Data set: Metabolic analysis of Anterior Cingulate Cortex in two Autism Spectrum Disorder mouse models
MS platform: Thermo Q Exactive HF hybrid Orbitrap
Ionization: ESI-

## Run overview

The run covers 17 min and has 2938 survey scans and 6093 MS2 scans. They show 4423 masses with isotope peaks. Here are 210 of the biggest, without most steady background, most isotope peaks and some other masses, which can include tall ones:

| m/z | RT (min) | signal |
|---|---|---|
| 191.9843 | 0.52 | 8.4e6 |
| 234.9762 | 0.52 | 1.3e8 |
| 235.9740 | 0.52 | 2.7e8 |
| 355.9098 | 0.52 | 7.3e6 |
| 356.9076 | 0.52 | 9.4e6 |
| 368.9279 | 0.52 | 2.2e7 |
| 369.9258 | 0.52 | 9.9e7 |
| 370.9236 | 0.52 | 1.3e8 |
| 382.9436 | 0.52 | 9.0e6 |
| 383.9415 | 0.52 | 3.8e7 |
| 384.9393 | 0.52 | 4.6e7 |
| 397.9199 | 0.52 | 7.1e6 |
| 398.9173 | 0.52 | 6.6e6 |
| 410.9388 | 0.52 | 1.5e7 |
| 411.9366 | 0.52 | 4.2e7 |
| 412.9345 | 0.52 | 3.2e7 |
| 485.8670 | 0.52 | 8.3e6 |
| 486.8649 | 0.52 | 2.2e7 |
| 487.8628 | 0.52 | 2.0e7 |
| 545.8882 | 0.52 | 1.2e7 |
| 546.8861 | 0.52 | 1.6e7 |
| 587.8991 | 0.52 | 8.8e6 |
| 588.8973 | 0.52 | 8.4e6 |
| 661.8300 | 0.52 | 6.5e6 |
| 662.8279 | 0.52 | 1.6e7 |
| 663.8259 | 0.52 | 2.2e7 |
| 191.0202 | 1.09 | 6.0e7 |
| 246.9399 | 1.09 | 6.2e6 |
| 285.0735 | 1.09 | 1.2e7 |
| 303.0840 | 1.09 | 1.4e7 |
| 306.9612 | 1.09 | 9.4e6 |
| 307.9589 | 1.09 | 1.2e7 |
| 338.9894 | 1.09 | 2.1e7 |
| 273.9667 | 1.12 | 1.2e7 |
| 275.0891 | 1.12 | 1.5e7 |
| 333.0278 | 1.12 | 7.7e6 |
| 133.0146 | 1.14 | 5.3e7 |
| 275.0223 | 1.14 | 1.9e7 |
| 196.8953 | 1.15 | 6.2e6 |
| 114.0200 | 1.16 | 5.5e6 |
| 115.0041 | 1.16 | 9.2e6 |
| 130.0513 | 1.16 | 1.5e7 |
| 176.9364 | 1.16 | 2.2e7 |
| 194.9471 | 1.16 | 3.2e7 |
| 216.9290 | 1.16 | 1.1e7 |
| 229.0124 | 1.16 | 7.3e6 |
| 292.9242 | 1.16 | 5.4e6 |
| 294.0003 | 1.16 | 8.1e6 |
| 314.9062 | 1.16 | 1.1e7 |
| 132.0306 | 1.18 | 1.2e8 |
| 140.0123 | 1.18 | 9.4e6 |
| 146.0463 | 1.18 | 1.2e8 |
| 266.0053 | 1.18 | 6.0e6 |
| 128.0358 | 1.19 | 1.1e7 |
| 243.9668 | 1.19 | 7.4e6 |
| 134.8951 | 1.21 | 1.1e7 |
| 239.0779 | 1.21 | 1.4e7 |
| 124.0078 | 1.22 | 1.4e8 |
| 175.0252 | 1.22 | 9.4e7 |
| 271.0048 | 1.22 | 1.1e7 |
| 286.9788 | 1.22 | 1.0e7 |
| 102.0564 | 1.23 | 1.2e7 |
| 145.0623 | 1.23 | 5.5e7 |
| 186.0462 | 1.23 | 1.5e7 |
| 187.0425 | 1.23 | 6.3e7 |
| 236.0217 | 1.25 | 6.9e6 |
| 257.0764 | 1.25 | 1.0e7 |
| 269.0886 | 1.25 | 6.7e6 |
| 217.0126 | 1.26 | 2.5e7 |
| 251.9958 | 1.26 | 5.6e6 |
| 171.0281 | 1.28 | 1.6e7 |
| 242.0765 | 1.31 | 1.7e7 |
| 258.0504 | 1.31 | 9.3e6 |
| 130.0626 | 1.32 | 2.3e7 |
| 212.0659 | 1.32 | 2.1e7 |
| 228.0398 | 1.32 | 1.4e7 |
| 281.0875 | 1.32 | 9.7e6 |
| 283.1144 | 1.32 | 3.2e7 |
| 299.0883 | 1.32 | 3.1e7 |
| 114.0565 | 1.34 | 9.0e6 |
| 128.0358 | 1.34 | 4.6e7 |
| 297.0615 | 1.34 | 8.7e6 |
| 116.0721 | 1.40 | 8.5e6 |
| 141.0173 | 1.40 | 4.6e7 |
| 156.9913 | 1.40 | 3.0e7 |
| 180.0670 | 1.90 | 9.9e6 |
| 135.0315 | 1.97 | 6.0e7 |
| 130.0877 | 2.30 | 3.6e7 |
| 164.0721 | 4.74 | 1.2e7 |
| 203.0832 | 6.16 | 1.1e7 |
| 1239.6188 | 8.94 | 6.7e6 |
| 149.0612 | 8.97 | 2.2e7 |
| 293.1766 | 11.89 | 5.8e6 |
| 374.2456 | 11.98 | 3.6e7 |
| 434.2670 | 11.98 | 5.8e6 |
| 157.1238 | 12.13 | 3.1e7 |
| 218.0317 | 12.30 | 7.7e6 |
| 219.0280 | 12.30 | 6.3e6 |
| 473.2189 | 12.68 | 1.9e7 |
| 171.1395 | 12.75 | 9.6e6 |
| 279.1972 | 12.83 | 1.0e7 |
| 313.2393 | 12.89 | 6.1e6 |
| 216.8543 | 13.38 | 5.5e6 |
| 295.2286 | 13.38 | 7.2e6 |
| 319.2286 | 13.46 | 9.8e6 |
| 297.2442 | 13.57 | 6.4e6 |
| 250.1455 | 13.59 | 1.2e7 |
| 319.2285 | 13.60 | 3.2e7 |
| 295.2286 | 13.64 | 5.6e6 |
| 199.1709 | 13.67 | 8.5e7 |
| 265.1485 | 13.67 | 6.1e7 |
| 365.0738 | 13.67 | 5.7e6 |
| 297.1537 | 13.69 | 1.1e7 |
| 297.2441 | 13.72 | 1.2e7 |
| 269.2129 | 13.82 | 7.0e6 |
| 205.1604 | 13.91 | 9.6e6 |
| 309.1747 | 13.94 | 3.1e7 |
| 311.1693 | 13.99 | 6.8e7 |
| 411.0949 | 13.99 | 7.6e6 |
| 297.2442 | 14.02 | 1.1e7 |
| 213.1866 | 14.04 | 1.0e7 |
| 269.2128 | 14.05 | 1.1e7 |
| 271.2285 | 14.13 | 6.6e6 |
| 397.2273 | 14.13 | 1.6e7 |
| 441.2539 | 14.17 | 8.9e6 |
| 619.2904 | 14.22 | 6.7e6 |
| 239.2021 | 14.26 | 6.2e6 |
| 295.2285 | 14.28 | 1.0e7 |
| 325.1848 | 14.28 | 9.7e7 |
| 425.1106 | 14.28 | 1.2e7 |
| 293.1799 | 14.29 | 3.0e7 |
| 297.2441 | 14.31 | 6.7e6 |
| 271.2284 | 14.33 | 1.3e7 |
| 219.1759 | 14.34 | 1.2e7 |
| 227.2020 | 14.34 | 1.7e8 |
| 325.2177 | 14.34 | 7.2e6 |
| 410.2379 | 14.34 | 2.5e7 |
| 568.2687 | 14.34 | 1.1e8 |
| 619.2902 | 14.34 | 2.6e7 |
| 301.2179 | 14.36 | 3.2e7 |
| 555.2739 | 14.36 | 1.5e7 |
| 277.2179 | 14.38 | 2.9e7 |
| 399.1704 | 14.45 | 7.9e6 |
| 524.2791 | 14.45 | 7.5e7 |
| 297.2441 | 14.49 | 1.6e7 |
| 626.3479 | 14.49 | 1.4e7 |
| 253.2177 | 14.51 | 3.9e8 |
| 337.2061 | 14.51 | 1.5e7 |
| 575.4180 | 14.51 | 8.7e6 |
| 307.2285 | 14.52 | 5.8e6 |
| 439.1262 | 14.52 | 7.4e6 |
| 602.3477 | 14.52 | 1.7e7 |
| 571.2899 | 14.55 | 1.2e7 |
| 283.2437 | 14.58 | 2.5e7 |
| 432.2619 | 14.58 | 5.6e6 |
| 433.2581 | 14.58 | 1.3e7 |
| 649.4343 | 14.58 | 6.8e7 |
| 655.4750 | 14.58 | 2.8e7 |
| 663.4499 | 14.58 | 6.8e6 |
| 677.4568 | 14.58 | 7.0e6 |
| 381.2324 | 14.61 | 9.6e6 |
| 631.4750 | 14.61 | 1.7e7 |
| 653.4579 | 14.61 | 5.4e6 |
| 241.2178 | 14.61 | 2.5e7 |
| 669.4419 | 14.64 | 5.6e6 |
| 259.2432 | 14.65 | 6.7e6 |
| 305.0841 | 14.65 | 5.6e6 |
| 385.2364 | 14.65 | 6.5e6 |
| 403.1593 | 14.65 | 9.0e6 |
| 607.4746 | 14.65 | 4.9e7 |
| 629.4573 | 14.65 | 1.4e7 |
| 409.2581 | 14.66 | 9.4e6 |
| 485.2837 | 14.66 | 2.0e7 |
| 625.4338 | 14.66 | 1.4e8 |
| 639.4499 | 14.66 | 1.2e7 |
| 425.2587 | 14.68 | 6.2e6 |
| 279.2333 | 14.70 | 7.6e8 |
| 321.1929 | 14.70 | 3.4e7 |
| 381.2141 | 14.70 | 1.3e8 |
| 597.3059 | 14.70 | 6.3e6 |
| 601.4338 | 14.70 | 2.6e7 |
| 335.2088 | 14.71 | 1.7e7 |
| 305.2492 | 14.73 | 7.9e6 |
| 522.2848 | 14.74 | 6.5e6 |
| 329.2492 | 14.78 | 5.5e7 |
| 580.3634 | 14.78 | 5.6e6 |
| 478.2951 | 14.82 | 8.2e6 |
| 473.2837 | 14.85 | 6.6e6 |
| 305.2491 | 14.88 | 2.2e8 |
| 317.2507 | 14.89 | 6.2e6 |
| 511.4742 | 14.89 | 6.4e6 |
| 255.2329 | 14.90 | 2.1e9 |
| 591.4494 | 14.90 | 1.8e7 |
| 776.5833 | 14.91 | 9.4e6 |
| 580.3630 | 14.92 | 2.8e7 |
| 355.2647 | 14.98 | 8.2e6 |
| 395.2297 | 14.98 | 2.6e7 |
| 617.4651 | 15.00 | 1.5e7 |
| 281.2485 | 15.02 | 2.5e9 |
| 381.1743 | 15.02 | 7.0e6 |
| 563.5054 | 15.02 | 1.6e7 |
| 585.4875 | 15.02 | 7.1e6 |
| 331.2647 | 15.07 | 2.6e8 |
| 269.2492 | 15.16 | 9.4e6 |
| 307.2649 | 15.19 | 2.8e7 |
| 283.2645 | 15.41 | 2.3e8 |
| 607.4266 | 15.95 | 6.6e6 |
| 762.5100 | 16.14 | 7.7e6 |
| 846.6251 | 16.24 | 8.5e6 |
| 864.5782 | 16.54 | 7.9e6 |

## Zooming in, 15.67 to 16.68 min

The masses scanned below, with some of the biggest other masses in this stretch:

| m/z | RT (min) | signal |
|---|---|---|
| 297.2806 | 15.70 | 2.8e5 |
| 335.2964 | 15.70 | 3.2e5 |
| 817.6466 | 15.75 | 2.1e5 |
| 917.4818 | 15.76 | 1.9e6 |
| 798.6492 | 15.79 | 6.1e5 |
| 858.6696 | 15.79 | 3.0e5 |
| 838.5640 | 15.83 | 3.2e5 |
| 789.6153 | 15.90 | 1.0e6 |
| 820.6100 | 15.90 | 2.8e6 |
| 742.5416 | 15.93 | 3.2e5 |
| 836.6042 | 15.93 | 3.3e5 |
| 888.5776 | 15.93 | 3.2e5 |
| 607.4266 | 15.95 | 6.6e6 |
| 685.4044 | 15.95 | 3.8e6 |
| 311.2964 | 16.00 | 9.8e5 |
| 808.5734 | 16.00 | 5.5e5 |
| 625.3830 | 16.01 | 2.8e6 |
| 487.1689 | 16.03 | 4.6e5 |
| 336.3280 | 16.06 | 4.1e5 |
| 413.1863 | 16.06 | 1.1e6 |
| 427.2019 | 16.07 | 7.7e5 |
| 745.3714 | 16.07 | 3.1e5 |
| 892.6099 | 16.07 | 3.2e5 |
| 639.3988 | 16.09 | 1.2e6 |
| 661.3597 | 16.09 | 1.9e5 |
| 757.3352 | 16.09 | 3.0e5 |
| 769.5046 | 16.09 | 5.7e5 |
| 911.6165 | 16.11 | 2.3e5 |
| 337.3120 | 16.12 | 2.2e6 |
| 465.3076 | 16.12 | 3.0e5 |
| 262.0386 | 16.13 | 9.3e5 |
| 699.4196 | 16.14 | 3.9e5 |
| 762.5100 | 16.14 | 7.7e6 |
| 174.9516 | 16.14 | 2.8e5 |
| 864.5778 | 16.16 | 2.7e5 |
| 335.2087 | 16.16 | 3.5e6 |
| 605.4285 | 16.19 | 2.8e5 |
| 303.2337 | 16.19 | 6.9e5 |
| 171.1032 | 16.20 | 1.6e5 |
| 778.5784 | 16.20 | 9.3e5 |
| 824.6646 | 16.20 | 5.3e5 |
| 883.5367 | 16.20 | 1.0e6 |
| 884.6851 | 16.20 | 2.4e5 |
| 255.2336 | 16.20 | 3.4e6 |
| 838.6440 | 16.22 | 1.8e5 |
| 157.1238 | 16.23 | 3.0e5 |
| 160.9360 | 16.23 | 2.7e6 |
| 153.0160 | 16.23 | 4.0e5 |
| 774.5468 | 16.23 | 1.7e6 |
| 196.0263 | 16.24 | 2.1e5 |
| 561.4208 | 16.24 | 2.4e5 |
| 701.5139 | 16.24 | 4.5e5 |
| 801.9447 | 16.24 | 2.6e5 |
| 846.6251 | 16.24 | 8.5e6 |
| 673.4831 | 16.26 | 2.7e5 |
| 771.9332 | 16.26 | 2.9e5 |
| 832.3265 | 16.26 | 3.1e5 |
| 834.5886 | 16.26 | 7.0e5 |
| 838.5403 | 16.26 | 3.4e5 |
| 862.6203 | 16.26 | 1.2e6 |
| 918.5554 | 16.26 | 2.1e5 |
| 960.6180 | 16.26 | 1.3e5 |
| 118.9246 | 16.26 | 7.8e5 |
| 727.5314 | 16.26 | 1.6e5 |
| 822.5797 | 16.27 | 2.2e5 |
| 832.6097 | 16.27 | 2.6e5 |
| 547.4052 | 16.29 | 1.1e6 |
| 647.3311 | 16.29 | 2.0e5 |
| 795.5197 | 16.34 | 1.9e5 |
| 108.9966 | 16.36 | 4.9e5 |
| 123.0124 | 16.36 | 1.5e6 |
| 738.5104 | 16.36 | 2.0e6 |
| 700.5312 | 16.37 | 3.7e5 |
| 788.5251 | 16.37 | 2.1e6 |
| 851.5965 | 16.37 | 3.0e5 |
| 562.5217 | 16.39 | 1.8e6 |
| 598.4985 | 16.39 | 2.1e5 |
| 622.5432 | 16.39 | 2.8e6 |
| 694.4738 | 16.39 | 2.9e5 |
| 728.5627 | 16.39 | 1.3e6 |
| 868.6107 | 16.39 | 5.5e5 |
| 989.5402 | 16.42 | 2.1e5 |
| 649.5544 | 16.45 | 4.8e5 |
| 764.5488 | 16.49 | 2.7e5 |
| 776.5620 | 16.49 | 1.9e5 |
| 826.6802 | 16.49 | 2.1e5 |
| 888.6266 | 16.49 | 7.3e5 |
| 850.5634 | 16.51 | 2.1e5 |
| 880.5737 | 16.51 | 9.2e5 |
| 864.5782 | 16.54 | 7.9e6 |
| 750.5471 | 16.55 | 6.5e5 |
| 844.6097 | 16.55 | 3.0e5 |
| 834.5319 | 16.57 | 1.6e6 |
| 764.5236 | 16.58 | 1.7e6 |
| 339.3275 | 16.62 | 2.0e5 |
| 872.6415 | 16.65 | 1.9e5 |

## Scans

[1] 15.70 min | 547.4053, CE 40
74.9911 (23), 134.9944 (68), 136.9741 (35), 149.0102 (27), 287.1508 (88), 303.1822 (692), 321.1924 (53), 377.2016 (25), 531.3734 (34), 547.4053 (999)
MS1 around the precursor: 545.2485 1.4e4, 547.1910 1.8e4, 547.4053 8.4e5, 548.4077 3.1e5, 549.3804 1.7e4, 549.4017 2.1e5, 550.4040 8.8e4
Ranked ion formulas (unconfirmed): C30H59O6S- 0.31. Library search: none.

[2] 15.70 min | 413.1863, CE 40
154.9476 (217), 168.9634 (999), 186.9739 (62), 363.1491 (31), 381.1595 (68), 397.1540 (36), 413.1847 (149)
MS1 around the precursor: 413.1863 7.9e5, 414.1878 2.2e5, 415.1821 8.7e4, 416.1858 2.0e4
Ranked ion formulas (unconfirmed): C17H33O9S- 0.12. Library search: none.

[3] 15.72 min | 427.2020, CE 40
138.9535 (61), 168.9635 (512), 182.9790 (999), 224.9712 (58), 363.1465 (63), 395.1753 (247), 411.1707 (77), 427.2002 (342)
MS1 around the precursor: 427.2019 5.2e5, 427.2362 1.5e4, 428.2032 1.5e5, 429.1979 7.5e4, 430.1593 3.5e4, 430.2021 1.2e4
Mass differences fit CH4O to 395.1753. Ranked ion formulas (unconfirmed): C18H35O9S- 0.28. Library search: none.

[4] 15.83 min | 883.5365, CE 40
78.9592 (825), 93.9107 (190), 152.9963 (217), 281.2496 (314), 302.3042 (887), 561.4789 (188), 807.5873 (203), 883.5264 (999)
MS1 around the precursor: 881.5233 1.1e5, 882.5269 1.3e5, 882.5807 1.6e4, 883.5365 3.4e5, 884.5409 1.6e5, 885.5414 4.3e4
Composition C47H80O13P-; not identified further. This scan alone may not settle the call.

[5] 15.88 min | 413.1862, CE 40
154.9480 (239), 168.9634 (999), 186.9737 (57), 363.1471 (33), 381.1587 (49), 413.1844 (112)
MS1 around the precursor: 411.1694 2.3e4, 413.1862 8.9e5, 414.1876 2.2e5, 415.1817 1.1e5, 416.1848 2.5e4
Ranked ion formulas (unconfirmed): C17H33O9S- 0.26. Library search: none.

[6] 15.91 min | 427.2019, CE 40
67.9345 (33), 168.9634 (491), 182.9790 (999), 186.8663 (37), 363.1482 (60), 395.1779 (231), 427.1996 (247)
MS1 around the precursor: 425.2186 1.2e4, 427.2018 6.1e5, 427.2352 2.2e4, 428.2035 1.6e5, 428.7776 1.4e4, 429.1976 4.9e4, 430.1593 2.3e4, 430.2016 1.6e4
Ranked ion formulas (unconfirmed): C18H35O9S- 0.19. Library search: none.

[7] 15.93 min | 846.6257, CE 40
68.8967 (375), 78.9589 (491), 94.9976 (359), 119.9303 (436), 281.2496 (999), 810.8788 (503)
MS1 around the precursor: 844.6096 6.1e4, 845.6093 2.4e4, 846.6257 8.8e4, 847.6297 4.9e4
Composition C46H89NO10P-; not identified further. This scan alone may not settle the call.

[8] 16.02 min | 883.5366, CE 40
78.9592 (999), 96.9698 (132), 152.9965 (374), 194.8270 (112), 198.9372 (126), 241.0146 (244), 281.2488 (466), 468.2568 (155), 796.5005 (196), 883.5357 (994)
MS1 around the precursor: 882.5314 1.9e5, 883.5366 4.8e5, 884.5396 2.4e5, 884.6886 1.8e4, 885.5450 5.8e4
C47H80O13P-; most likely C47H81O13P as [M-H]-. No structure assigned. (p = 0.95)

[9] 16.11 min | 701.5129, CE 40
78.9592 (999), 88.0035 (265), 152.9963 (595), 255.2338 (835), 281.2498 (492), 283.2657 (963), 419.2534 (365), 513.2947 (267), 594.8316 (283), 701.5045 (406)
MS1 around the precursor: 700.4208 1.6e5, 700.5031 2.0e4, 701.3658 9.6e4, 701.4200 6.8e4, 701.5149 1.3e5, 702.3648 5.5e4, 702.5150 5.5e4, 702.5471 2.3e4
C39H74O8P-; most likely C39H75O8P as [M-H]-. No structure assigned. (p = 0.94)

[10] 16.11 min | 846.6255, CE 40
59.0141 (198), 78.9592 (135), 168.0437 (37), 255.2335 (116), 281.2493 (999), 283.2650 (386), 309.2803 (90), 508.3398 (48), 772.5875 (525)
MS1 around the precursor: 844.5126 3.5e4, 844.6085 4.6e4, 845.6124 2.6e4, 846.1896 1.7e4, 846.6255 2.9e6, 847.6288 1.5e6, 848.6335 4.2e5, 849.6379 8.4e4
Fragments are those of a phosphatidylcholine. Mass fits PC 18:0_18:1, C44H86NO8P, as [M+CH3COO]-.

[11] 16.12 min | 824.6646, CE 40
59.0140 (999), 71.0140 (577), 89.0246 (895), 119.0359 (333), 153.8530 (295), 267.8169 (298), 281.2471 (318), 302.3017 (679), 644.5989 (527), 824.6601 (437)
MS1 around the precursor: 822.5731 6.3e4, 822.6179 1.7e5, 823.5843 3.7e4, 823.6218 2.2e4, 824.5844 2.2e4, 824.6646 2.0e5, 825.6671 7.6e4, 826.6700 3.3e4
Likely the lipid HexCer 42:2;O3 (C48H91NO9, [M-H]-). (p = 0.80)

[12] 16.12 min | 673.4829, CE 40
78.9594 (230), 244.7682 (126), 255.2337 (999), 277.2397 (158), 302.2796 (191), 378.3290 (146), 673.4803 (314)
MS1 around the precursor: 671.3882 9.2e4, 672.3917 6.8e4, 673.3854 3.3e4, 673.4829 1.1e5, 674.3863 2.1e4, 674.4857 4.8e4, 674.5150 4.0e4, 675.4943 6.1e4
C37H70O8P-; most likely C37H71O8P as [M-H]-. No structure assigned. (p = 0.94) Likely class: Glycerophospholipids.

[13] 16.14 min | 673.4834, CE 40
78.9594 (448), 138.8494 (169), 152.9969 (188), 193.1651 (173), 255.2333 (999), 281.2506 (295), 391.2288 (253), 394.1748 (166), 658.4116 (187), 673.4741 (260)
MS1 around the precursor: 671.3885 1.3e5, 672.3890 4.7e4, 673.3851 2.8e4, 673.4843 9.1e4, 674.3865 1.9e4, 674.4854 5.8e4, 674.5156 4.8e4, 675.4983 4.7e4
PA 16:0_18:1, C37H71O8P, [M-H]-; phosphatidic acid by its class-specific fragments.

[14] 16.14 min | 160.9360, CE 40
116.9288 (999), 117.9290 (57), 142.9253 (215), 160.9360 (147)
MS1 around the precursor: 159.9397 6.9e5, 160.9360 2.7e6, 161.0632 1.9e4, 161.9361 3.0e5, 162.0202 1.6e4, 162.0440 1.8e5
Likely inorganic or metal-containing ion. (p = 0.80)

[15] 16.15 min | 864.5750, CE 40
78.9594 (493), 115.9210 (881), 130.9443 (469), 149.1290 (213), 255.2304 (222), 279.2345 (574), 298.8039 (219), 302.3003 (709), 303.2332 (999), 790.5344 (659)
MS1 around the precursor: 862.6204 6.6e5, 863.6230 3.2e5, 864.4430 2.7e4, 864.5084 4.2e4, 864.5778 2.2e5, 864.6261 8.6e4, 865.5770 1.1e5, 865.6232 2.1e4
C48H83NO10P-; most likely C46H80NO8P as [M+CH3COO]-. No structure assigned.

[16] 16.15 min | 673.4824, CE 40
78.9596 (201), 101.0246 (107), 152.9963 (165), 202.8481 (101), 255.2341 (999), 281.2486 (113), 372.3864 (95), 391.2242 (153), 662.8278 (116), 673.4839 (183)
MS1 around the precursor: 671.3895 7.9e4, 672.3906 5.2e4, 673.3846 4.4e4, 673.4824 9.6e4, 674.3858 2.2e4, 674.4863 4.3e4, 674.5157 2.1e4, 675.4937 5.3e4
Lipid: PA 16:0_18:1 (C37H71O8P, [M-H]-).

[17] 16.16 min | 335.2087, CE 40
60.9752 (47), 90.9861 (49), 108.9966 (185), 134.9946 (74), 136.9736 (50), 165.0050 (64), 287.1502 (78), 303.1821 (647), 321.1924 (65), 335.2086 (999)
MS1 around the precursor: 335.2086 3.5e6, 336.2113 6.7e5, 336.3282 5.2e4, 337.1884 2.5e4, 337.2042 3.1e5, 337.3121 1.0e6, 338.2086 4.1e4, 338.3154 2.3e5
Mass differences fit CH4O to 303.1821. Ranked ion formulas (unconfirmed): C16H31O7- 0.85. Top candidate: [M-H]- of C16H32O7. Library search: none.

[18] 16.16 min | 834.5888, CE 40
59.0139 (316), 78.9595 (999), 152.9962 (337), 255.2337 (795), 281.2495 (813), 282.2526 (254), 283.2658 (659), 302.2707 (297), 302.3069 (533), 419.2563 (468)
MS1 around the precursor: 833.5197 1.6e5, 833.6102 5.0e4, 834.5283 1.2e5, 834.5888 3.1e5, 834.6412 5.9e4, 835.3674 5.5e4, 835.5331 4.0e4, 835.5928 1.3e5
Tentatively CCCCCCCCCCCCCCCCCC(=O)OCC(COP(=O)(O)OCCNC(=O)OCCO)OC(=O)CCCCCCCCCCCCCCCCC or a related isomer (C44H86NO11P, [M-H]-). (p = 0.59)

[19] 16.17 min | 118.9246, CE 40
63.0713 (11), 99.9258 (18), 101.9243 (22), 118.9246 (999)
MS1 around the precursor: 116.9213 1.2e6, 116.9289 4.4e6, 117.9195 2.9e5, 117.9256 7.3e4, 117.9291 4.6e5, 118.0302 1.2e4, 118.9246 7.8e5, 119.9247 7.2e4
Likely inorganic or metal-containing ion. This scan alone may not settle the call. (p = 0.78)

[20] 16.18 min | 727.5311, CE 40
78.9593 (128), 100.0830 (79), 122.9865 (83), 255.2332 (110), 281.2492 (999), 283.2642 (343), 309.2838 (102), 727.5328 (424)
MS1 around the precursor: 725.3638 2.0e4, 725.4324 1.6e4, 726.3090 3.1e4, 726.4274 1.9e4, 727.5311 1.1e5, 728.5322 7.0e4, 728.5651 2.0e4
Ion formula probably C41H76O8P-. (p = 0.71)

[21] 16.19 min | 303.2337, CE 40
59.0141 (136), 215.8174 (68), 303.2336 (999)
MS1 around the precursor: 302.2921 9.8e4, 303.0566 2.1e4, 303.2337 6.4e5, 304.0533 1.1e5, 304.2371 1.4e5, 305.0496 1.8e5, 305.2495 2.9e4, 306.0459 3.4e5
Likely the lipid FA 20:4 (C20H32O2, [M-H]-). This scan alone may not settle the call. (p = 0.75)

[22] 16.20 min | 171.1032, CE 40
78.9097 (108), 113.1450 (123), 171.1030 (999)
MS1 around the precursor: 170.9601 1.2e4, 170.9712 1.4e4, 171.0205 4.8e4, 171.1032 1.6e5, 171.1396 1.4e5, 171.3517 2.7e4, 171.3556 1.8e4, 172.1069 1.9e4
Composition C9H15O3-; not identified further. This scan alone may not settle the call. The spectrum may be mixed.

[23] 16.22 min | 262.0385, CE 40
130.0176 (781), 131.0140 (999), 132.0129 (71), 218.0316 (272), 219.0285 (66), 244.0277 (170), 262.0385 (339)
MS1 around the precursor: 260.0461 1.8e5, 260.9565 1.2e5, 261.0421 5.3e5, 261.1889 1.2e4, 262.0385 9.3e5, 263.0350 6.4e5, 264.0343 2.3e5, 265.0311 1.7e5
Likely metal adduct ion. (p = 0.60)

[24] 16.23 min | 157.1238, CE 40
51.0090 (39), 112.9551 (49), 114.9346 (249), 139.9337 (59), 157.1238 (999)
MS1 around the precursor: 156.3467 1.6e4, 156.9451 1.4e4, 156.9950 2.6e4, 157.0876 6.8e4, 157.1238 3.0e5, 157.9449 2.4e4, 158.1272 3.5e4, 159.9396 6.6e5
C9H17O2-; most likely C9H18O2 as [M-H]-. No structure assigned.

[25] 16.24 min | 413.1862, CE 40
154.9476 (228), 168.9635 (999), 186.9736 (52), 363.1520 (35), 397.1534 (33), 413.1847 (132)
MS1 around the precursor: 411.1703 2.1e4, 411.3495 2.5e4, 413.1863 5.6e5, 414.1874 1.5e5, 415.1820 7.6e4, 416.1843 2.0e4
Ranked ion formulas (unconfirmed): C17H33O9S- 0.14. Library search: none.

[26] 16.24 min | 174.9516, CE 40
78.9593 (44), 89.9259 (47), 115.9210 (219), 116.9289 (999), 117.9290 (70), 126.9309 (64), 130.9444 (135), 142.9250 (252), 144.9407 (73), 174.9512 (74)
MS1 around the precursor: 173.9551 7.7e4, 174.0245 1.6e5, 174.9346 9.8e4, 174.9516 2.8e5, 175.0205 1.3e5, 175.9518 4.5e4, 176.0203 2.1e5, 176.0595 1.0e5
Likely inorganic or metal-containing ion. (p = 0.80) The spectrum may be mixed.

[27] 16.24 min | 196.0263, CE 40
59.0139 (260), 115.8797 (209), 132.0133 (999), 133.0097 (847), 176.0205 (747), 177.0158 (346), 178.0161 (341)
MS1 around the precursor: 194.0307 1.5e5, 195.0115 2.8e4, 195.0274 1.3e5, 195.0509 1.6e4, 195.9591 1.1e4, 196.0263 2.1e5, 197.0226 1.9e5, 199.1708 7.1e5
Mass differences fit H2O to 178.0161, HF to 176.0205. Formula: undetermined. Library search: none.

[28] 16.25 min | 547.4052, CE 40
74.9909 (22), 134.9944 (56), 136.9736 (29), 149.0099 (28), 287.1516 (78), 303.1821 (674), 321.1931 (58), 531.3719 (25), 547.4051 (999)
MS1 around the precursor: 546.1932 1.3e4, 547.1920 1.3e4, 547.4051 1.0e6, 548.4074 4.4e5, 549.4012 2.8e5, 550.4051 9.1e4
Ranked ion formulas (unconfirmed): C30H59O6S- 0.41. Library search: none.

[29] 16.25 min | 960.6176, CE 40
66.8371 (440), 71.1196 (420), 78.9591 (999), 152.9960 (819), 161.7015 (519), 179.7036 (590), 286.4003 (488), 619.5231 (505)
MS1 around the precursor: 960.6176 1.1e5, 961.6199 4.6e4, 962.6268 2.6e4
Composition C48H90F3NO12P-; not identified further. Another ion of the same compound would help confirm this. Much of the strong signal is not assigned to this ion.

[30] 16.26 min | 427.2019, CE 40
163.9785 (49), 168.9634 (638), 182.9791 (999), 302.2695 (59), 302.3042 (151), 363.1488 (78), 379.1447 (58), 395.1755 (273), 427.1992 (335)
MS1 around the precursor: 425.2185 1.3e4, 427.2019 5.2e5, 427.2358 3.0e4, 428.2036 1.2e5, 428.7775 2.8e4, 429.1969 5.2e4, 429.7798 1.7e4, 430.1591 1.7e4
Mass differences fit CH4O to 395.1755. Ranked ion formulas (unconfirmed): C18H35O9S- 0.29. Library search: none.

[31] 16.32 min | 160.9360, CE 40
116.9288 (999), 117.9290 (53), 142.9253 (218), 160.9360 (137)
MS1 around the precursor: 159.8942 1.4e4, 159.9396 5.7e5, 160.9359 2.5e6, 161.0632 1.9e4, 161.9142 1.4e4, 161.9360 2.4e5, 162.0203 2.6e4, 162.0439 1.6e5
Likely inorganic or metal-containing ion. (p = 0.80)

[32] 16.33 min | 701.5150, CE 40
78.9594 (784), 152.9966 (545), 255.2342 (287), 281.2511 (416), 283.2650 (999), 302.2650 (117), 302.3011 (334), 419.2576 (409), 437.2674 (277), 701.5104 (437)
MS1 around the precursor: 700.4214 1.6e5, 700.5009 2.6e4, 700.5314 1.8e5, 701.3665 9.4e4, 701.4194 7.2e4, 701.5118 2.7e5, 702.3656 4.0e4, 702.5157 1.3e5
Lipid: PA 18:0_18:1 (C39H75O8P, [M-H]-).

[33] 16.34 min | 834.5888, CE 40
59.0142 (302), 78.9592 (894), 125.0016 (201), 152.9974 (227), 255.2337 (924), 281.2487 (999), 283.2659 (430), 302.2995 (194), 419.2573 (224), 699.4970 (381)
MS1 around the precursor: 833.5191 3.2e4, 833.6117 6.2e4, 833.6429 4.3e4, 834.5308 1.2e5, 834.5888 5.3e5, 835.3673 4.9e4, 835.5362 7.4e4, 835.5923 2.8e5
Formula: undetermined. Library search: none.

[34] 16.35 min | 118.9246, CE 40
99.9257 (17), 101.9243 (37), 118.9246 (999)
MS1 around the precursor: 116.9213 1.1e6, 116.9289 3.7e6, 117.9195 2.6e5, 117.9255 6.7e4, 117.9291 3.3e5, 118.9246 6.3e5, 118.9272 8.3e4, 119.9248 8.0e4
Likely inorganic or metal-containing ion. This scan alone may not settle the call. (p = 0.78)

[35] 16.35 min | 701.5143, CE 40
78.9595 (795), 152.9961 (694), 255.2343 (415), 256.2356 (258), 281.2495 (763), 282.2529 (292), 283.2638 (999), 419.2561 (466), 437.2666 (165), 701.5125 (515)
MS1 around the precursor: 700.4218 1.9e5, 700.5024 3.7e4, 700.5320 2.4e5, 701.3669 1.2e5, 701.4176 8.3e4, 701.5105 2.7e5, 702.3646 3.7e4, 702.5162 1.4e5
The fragments point to phosphatidic acid: PA 18:0_18:1, C39H75O8P, [M-H]-.

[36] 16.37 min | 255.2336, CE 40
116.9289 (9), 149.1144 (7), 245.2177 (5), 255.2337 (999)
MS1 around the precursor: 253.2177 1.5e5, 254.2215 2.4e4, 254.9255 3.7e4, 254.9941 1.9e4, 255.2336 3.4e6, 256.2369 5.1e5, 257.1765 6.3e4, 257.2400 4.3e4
Composition C16H31O2-; not identified further. Possibly formed in the source.

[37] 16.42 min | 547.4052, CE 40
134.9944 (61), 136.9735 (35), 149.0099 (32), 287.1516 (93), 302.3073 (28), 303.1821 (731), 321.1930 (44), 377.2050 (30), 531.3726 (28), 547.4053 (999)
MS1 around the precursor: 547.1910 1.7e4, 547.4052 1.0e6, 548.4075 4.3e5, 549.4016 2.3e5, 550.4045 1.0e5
Ranked ion formulas (unconfirmed): C30H59O6S- 0.49. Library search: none.

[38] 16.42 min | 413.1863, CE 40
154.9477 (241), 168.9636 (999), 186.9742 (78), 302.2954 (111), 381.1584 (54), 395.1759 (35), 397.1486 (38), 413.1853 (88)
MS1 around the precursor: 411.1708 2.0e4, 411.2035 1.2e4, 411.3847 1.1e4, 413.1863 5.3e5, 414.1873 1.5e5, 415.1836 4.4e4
Ranked ion formulas (unconfirmed): C17H33O9S- 0.24. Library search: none.

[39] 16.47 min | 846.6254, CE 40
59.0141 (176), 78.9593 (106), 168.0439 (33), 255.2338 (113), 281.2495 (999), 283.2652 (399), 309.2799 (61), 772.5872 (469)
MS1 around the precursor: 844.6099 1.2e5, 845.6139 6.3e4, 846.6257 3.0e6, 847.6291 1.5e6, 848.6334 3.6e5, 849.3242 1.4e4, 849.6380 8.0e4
[M+CH3COO]- of PC 18:0_18:1, C44H86NO8P (rule-based lipid annotation).

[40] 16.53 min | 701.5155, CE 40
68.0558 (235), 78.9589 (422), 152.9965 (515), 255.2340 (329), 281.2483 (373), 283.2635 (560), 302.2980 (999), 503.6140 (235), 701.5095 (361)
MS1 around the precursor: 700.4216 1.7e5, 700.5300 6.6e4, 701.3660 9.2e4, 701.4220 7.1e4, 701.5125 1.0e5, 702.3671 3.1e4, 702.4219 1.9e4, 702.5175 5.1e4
C39H74O8P-; most likely C39H75O8P as [M-H]-. No structure assigned. (p = 0.72) The spectrum may be mixed.

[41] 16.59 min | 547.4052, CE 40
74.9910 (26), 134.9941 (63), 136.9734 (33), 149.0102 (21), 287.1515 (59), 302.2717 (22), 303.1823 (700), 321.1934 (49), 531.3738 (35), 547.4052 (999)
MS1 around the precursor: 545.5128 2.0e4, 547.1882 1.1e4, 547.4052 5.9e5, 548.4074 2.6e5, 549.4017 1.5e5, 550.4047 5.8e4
Ranked ion formulas (unconfirmed): C30H59O6S- 0.31. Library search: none.

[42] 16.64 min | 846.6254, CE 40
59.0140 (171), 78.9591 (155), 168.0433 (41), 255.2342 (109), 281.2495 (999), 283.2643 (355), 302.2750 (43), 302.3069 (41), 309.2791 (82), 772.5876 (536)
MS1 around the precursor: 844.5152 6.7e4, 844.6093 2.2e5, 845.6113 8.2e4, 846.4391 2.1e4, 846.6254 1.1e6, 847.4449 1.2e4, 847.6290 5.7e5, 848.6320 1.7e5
Lipid: PC 18:0_18:1 (C44H86NO8P, [M+CH3COO]-).

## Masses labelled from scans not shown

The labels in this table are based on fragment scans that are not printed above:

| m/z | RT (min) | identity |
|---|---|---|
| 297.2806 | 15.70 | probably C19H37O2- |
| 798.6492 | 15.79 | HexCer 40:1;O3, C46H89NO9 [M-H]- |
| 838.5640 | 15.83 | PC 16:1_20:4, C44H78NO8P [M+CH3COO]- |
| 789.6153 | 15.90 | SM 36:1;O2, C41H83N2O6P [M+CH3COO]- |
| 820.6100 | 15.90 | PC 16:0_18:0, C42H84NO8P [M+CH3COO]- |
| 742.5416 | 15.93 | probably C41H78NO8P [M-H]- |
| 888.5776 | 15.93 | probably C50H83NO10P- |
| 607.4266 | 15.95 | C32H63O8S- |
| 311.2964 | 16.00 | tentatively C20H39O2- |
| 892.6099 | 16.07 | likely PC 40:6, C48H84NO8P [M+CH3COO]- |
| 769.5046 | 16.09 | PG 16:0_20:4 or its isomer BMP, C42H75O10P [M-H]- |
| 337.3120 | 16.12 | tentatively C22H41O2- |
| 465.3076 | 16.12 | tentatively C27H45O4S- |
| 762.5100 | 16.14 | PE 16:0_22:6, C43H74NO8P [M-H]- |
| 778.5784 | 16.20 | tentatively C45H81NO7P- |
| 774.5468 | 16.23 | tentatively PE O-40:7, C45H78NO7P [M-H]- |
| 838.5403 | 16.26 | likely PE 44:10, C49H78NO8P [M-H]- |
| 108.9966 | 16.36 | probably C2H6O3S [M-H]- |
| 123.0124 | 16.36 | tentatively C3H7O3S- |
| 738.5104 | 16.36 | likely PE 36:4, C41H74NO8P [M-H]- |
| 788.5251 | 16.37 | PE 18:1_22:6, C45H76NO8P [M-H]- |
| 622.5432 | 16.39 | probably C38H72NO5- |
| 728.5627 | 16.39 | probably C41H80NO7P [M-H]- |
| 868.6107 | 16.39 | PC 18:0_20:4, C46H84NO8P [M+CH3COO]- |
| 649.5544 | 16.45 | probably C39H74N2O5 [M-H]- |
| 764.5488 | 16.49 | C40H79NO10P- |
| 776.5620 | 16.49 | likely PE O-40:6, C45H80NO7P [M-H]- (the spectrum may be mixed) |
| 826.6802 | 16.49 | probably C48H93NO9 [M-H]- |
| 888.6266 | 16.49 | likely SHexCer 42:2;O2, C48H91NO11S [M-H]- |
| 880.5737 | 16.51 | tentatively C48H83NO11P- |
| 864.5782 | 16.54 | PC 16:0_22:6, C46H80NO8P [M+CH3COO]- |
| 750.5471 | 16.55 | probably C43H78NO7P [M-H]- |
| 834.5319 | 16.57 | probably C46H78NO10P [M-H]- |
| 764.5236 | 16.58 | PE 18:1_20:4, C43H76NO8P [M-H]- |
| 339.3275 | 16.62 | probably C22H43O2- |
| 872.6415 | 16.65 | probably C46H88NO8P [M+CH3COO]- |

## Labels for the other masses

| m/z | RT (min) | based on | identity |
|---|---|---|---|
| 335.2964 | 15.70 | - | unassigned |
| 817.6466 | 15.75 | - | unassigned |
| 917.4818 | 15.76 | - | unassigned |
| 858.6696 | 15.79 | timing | probably [M+CH3COO]- of the molecule that gives 798.6492 (HexCer 40:1;O3) |
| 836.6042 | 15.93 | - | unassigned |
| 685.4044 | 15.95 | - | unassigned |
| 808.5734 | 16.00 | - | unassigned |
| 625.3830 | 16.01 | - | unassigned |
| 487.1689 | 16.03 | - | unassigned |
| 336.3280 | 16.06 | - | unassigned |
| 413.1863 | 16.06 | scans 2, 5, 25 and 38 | unassigned |
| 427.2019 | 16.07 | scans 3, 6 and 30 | unassigned |
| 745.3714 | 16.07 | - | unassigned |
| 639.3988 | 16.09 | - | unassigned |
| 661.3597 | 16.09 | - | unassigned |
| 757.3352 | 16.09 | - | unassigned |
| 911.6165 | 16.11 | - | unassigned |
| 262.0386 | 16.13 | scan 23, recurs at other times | probably a metal adduct ion (perhaps background, or a peak's tail) |
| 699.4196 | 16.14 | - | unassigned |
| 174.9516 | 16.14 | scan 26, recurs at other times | probably an inorganic or metal-containing ion (perhaps background, or a peak's tail) |
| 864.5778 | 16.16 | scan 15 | probably C46H80NO8P [M+CH3COO]- |
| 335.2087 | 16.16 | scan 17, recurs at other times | unassigned (perhaps background, or a peak's tail) |
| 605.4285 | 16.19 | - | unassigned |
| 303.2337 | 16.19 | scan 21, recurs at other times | likely FA 20:4, C20H32O2 [M-H]- (perhaps background, or a peak's tail) |
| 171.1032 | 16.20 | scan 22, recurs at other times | probably C9H15O3- (the spectrum may be mixed) (perhaps background, or a peak's tail) |
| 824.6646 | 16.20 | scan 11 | likely HexCer 42:2;O3, C48H91NO9 [M-H]- |
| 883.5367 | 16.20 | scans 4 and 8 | probably C47H81O13P [M-H]- |
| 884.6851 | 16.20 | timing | probably [M+CH3COO]- of the molecule that gives 824.6646 (likely HexCer 42:2;O3) |
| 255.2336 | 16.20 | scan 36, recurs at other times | probably C16H31O2- (perhaps background, or a peak's tail) |
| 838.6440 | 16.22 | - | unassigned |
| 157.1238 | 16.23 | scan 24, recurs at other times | probably C9H18O2 [M-H]- (perhaps background, or a peak's tail) |
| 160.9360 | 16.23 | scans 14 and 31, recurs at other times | probably an inorganic or metal-containing ion (perhaps background, or a peak's tail) |
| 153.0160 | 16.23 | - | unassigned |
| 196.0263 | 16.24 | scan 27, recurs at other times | unassigned (perhaps background, or a peak's tail) |
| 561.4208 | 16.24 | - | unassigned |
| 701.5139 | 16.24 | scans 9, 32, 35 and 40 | PA 18:0_18:1, C39H75O8P [M-H]- |
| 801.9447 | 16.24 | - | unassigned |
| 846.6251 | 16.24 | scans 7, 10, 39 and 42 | PC 18:0_18:1, C44H86NO8P [M+CH3COO]- |
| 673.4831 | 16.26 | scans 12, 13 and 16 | PA 16:0_18:1, C37H71O8P [M-H]- |
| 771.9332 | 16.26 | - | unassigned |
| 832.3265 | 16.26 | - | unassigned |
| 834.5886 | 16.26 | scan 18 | tentatively CCCCCCCCCCCCCCCCCC(=O)OCC(COP(=O)(O)OCCNC(=O)OCCO)OC(=O)CCCCCCCCCCCCCCCCC or an isomer, C44H86NO11P [M-H]- |
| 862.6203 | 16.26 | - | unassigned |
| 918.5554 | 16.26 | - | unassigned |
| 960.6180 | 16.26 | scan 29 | probably C48H90F3NO12P- (the spectrum may be mixed) |
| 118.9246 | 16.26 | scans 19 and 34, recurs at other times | probably an inorganic or metal-containing ion (perhaps background, or a peak's tail) |
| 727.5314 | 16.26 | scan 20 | tentatively C41H76O8P- |
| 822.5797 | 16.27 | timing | probably [M+Cl]- of the molecule that gives 846.6251 (PC 18:0_18:1) |
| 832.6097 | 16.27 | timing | probably [M+HCOO]- of the molecule that gives 846.6251 (PC 18:0_18:1) |
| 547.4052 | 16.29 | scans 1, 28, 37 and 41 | unassigned |
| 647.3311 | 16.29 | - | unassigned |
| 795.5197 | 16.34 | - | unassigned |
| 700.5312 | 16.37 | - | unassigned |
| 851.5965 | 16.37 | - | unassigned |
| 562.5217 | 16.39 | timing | probably [M-H]- of the molecule that gives 622.5432 (C36H69NO3) |
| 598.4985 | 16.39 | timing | probably [M+Cl]- of the molecule that gives 622.5432 (C36H69NO3) |
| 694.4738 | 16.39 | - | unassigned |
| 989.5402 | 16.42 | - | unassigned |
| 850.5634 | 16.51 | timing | probably [M+HCOO]- of the molecule that gives 864.5782 (PC 16:0_22:6) |
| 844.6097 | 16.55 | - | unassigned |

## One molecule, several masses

- At 15.79 min, 2 masses probably come from one molecule, HexCer 40:1;O3 (C46H89NO9): 798.6492 [M-H]- and 858.6696 [M+CH3COO]-.
- At 16.20 min, 2 masses probably come from one molecule, likely HexCer 42:2;O3 (C48H91NO9): 824.6646 [M-H]- and 884.6851 [M+CH3COO]-.
- At 16.24 min, 3 masses probably come from one molecule, PC 18:0_18:1 (C44H86NO8P): 846.6251 [M+CH3COO]-, 832.6097 [M+HCOO]- and 822.5797 [M+Cl]-.
- At 16.39 min, 3 masses probably come from one molecule, C36H69NO3: 622.5432 [M+CH3COO]-, 562.5217 [M-H]- and 598.4985 [M+Cl]-.
- At 16.54 min, 2 masses probably come from one molecule, PC 16:0_22:6 (C46H80NO8P): 864.5782 [M+CH3COO]- and 850.5634 [M+HCOO]-.